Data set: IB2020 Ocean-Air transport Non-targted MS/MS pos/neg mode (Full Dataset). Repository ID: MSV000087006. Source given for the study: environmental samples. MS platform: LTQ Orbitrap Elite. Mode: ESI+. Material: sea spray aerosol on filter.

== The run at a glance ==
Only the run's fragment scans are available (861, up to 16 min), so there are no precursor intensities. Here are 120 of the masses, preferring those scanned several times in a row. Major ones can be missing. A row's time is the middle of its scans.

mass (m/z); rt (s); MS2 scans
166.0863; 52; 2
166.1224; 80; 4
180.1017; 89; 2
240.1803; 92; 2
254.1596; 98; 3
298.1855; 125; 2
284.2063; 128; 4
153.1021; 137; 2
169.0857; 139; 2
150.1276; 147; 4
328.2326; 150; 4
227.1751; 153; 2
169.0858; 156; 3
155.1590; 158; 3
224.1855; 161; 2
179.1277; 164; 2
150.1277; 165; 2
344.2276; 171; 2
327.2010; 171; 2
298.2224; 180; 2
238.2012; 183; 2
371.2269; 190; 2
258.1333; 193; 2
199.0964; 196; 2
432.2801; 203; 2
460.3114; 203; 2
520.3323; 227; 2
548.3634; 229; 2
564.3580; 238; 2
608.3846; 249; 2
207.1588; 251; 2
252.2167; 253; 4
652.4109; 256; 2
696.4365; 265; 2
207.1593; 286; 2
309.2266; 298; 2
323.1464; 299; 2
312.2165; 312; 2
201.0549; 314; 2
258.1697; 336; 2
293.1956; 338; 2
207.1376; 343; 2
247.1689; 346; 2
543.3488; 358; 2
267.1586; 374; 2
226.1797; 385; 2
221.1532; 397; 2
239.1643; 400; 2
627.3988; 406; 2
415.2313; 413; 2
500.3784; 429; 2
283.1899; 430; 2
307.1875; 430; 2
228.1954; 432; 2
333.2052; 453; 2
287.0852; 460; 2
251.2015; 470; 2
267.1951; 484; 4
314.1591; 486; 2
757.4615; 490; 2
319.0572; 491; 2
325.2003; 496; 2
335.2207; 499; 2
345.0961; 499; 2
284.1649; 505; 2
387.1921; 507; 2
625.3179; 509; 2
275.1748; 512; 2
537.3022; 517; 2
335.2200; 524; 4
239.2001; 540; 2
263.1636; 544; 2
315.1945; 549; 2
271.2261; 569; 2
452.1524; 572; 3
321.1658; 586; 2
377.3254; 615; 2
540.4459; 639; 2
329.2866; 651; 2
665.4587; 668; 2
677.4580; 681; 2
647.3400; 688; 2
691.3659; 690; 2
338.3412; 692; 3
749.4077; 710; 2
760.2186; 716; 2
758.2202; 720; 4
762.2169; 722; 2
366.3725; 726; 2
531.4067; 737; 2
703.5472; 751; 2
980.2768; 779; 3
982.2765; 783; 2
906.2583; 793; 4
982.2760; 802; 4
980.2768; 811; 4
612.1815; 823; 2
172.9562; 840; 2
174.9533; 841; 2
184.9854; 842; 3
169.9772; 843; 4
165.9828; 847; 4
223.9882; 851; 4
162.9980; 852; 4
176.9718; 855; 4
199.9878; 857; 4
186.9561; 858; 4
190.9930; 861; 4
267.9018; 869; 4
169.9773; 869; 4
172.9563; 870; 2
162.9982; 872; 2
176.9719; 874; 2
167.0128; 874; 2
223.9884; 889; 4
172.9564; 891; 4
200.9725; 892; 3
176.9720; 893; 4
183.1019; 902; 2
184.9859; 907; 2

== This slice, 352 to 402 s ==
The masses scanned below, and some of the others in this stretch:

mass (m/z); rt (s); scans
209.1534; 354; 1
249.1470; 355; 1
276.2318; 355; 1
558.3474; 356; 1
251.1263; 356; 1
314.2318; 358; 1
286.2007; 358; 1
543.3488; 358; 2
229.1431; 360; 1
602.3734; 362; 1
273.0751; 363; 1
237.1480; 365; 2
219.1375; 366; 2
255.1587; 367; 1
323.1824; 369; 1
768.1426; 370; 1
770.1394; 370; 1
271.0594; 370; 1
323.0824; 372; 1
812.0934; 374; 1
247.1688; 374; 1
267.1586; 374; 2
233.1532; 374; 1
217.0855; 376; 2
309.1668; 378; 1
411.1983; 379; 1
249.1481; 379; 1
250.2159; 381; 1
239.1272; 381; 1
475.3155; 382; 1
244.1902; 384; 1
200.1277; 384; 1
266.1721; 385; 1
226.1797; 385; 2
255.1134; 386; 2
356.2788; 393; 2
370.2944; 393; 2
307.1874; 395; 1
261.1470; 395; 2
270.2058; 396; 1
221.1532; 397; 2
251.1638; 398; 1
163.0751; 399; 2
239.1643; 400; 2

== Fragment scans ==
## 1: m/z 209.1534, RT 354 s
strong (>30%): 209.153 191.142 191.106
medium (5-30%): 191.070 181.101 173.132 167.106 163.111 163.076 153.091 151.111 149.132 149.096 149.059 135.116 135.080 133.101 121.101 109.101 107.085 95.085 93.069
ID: Losses from the precursor: H2O to 191.142, C2H6O to 163.111, C4H8 to 153.091, C2H4O2 to 149.132. Likely formula C13H20O2 ([M+H]+, ion C13H21O2+). Estimated probability 0.74.
Possible structures for C13H20O2 [M+H]+ (probability): CC(=O)C=CC12OC1(C)CCCC2(C)C 0.07; CC1=CC(=O)CC(C)(C)C1=CCC(C)O 0.04; not listed 0.89

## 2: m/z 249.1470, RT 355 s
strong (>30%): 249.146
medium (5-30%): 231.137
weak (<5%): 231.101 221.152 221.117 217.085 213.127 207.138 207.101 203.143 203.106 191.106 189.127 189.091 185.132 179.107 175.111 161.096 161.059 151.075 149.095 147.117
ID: Losses from the precursor: H2O to 231.137, CO to 221.152, 2 H2O to 213.127, C2H4O2 to 189.127. Low-mass fragments fit 151.075 C9H11O2+, 149.095 C10H13O+, 147.117 C11H15+. No formula scored well. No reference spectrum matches.

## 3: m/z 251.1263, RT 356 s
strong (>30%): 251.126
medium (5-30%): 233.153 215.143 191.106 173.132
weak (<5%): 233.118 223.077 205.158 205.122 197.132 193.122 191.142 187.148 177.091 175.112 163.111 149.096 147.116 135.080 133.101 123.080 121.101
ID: Losses from the precursor: CH2O2 to 205.122, C2H4O2 to 191.106. Low-mass fragments fit 173.132 C13H17+, 163.111 C11H15O+, 133.101 C10H13+, 123.080 C8H11O+, 121.101 C9H13+. No formula scored well. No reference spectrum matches.

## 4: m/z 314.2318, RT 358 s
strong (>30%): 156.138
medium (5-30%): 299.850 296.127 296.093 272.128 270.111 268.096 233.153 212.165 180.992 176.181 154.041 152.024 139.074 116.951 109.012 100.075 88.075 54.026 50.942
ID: Assigned product ions: 156.138 C9H18NO+, 100.075 C5H10NO+, 88.075 C4H10NO+. Best ion formula, uncertain: C17H32NO4+. Estimated probability 0.55.

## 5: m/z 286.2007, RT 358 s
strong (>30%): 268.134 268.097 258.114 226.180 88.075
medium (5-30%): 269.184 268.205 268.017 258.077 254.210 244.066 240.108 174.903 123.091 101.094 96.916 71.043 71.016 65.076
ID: Losses from the precursor: C2H4O2 to 226.180. Peaks explained: 226.180 C13H24NO2+, 88.075 C4H10NO+. Best ion formula, uncertain: C15H28NO4+.

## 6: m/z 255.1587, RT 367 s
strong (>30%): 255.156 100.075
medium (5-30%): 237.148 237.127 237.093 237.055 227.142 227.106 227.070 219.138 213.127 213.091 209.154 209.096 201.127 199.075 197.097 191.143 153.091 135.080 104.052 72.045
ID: Losses from the precursor: H2O to 237.148, 2 H2O to 219.138, 3 H2O to 201.127, CH2O2 + H2O to 191.143. Likely formula C14H22O4 ([M+H]+, ion C14H23O4+).

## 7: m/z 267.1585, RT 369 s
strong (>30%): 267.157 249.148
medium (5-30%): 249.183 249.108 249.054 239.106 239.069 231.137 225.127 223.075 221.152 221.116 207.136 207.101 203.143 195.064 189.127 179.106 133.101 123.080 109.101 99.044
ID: Losses from the precursor: H2O to 249.148, 2 H2O to 231.137, CH2O2 to 221.152, CH2O2 + H2O to 203.143. Ranked ion formulas (unconfirmed): C15H23O4+, score 0.93. If C15H23O4+: fragment formulas: 249.148 C15H21O3+, 231.137 C15H19O2+, 221.152 C14H21O2+, 203.143 C14H19O+. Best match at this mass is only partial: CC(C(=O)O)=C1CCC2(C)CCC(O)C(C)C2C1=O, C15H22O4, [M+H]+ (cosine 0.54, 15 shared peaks).

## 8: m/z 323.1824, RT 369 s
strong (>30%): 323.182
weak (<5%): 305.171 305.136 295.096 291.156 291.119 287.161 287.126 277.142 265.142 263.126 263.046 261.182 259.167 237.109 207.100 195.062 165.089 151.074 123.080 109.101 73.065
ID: Losses from the precursor: H2O to 305.171, CH4O to 291.156, 2 H2O to 287.161, CH2O2 + H2O to 259.167. Best ion formula, uncertain: C16H28NaO5+. This scan alone may not settle the call. Estimated probability 0.88.

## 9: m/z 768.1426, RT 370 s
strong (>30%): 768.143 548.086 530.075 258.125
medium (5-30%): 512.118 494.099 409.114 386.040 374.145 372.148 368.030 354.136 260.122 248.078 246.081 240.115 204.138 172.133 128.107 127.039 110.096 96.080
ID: Low-mass fragments fit 172.133 C9H18NO2+, 128.107 C7H14NO+, 127.039 C6H7O3+, 110.096 C7H12N+, 96.080 C6H10N+. No formula scored well. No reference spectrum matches.

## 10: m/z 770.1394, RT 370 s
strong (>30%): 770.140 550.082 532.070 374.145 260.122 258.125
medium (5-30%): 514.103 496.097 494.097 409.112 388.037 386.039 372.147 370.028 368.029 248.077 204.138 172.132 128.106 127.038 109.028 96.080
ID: Low-mass fragments fit 127.038 C6H7O3+, 109.028 C6H5O2+, 96.080 C6H10N+. No formula scored well. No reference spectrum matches.

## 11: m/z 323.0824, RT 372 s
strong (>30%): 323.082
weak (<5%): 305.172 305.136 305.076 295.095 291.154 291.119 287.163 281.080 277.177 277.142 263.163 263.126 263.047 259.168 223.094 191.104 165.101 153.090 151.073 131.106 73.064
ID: Low-mass fragments fit 73.064 C4H9O+. No formula scored well. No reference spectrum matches.

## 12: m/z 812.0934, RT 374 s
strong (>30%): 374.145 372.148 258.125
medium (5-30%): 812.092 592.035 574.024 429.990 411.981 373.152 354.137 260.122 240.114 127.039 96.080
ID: Low-mass fragments fit 127.039 C6H7O3+, 96.080 C6H10N+. No formula scored well. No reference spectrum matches.

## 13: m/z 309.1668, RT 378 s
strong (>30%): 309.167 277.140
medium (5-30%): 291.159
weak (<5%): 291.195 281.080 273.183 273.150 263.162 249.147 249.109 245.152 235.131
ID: Losses from the precursor: CH4O to 277.140. Likely formula C15H26O5 ([M+Na]+, ion C15H26NaO5+). Estimated probability 0.71.

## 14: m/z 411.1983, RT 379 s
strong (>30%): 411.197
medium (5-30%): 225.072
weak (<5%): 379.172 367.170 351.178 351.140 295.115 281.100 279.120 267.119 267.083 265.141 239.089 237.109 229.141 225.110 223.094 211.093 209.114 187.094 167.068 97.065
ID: Losses from the precursor: CH4O to 379.172, C2H4O2 to 351.178, C6H10O4 to 265.141. Fragments: 295.115 C13H20NaO6+, 225.072 C9H14NaO5+. Best ion formula, uncertain: C19H32NaO8+. Estimated probability 0.76.

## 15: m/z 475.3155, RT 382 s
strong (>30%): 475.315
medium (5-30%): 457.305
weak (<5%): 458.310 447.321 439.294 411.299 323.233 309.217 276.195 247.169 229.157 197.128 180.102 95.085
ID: Fragments: 457.305 C27H41N2O4+, 439.294 C27H39N2O3+, 309.217 C17H29N2O3+, 276.195 C17H26NO2+, 247.169 C16H23O2+, 197.128 C10H17N2O2+. Composition C27H43N2O5+; not identified further. Estimated probability 0.99.

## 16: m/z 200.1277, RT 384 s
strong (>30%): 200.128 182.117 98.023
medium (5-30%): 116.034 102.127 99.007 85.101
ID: Assigned ions: 182.117 C10H16NO2+, 116.034 C4H6NO3+, 98.023 C4H4NO2+, 85.101 C6H13+. Likely formula C10H17NO3 ([M+H]+, ion C10H18NO3+). Estimated probability 0.98.
Possible structures for C10H17NO3 [M+H]+ (probability): 4-(hexylamino)-4-oxobut-2-enoic acid, CCCCCCNC(=O)C=CC(=O)O 0.13; 4-(2-ethylbutylamino)-4-oxobut-2-enoic acid, CCC(CC)CNC(=O)C=CC(=O)O 0.03; not listed 0.84

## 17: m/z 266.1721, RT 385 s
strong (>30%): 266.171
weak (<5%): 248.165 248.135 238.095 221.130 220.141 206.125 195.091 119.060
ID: Best ion formula, uncertain: C13H25NNaO3+. Another ion of the same compound would help confirm this.

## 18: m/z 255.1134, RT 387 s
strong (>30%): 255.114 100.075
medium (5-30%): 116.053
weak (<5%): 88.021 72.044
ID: [M+Na]+ of C10H20N2O2S; best candidate, uncertain: diethylcarbamothioyl N,N-diethylcarbamate, CCN(CC)C(=O)OC(=S)N(CC)CC. Estimated probability 0.57.

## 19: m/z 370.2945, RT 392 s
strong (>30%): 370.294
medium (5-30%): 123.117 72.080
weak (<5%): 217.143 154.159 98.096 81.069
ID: Fragment formulas: 154.159 C10H20N+, 123.117 C9H15+, 98.096 C6H12N+, 81.069 C6H9+, 72.080 C4H10N+. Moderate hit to Methyl 1,2,2,6,6-pentamethyl-4-piperidinyl sebacate, COC(=O)CCCCCCCCC(=O)OC1CC(C)(C)N(C)C(C)(C)C1; C21H39NO4 as [M+H]+. The formula is firmer than the structure.

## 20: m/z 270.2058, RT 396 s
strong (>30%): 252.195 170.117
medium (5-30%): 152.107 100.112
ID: Peaks explained: 252.195 C15H26NO2+, 170.117 C9H16NO2+, 152.107 C9H14NO+. Likely formula C15H27NO3 ([M+H]+, ion C15H28NO3+). Estimated probability 0.97.

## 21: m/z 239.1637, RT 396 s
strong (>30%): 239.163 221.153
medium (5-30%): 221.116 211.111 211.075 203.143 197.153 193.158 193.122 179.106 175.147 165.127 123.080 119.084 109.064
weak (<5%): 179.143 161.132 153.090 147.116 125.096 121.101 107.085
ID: Likely formula C14H22O3 ([M+H]+, ion C14H23O3+). Estimated probability 0.78.

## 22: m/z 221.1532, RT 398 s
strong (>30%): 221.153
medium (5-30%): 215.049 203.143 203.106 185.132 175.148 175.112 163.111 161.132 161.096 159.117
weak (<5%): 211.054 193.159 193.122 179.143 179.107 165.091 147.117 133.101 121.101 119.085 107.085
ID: Comes out with scan 21, and together they fit one molecule, C14H22O3, as [M+H]+ there and [M+H-H2O]+ here. So this ion is probably C14H21O2+.

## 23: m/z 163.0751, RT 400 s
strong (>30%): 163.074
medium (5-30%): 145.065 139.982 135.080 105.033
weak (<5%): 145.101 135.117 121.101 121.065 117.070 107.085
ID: Composition C10H11O2+; not identified further. Estimated probability 1.00.

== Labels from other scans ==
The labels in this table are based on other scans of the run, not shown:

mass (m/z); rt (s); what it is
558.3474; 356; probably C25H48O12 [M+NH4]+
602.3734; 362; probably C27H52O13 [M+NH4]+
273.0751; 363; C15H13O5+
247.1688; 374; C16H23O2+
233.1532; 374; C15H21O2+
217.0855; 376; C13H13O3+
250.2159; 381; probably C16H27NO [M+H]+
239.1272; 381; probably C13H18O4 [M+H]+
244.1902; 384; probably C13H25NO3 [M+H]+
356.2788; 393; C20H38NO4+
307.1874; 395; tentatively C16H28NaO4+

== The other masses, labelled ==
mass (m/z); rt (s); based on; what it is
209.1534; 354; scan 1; probably C13H20O2 [M+H]+
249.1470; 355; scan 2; not assigned
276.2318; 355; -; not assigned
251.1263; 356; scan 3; not assigned
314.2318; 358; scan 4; tentatively C17H32NO4+
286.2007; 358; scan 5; tentatively C15H28NO4+
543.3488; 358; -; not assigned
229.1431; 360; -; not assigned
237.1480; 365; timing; probably [M+H-H2O]+ of the molecule that gives 255.1587 (C14H22O4)
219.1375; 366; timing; probably [M+H-2H2O]+ of the molecule that gives 255.1587 (C14H22O4)
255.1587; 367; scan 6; probably C14H22O4 [M+H]+
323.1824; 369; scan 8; tentatively C16H28NaO5+
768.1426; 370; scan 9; not assigned
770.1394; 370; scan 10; not assigned
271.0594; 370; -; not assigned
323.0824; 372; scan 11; not assigned
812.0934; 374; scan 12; not assigned
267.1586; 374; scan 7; not assigned
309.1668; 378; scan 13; probably C15H26O5 [M+Na]+
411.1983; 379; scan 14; tentatively C19H32NaO8+
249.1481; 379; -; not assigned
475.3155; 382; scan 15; C27H43N2O5+
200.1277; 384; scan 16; probably C10H17NO3 [M+H]+
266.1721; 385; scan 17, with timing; probably [M+Na]+ of the molecule that gives 244.1902 (C13H25NO3)
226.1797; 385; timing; probably [M+H-H2O]+ of the molecule that gives 244.1902 (C13H25NO3)
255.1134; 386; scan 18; tentatively diethylcarbamothioyl N,N-diethylcarbamate, C10H20N2O2S [M+Na]+
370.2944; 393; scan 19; tentatively Methyl 1,2,2,6,6-pentamethyl-4-piperidinyl sebacate or an isomer, C21H39NO4 [M+H]+, usually a lab contaminant
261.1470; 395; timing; probably [M+Na]+ of the molecule that gives 239.1643 (C14H22O3)
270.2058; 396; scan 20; probably C15H27NO3 [M+H]+
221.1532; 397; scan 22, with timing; probably [M+H-H2O]+ of the molecule that gives 239.1643 (C14H22O3)
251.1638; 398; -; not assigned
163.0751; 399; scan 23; C10H11O2+
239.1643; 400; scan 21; probably C14H22O3 [M+H]+

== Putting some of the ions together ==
- At 367 s, 3 masses probably come from one molecule, C14H22O4: 255.1587 [M+H]+, 237.1480 [M+H-H2O]+ and 219.1375 [M+H-2H2O]+.
- At 384 s, 3 masses probably come from one molecule, C13H25NO3: 244.1902 [M+H]+, 266.1721 [M+Na]+ and 226.1797 [M+H-H2O]+.
- At 400 s, 3 masses probably come from one molecule, C14H22O3: 239.1643 [M+H]+, 261.1470 [M+Na]+ and 221.1532 [M+H-H2O]+.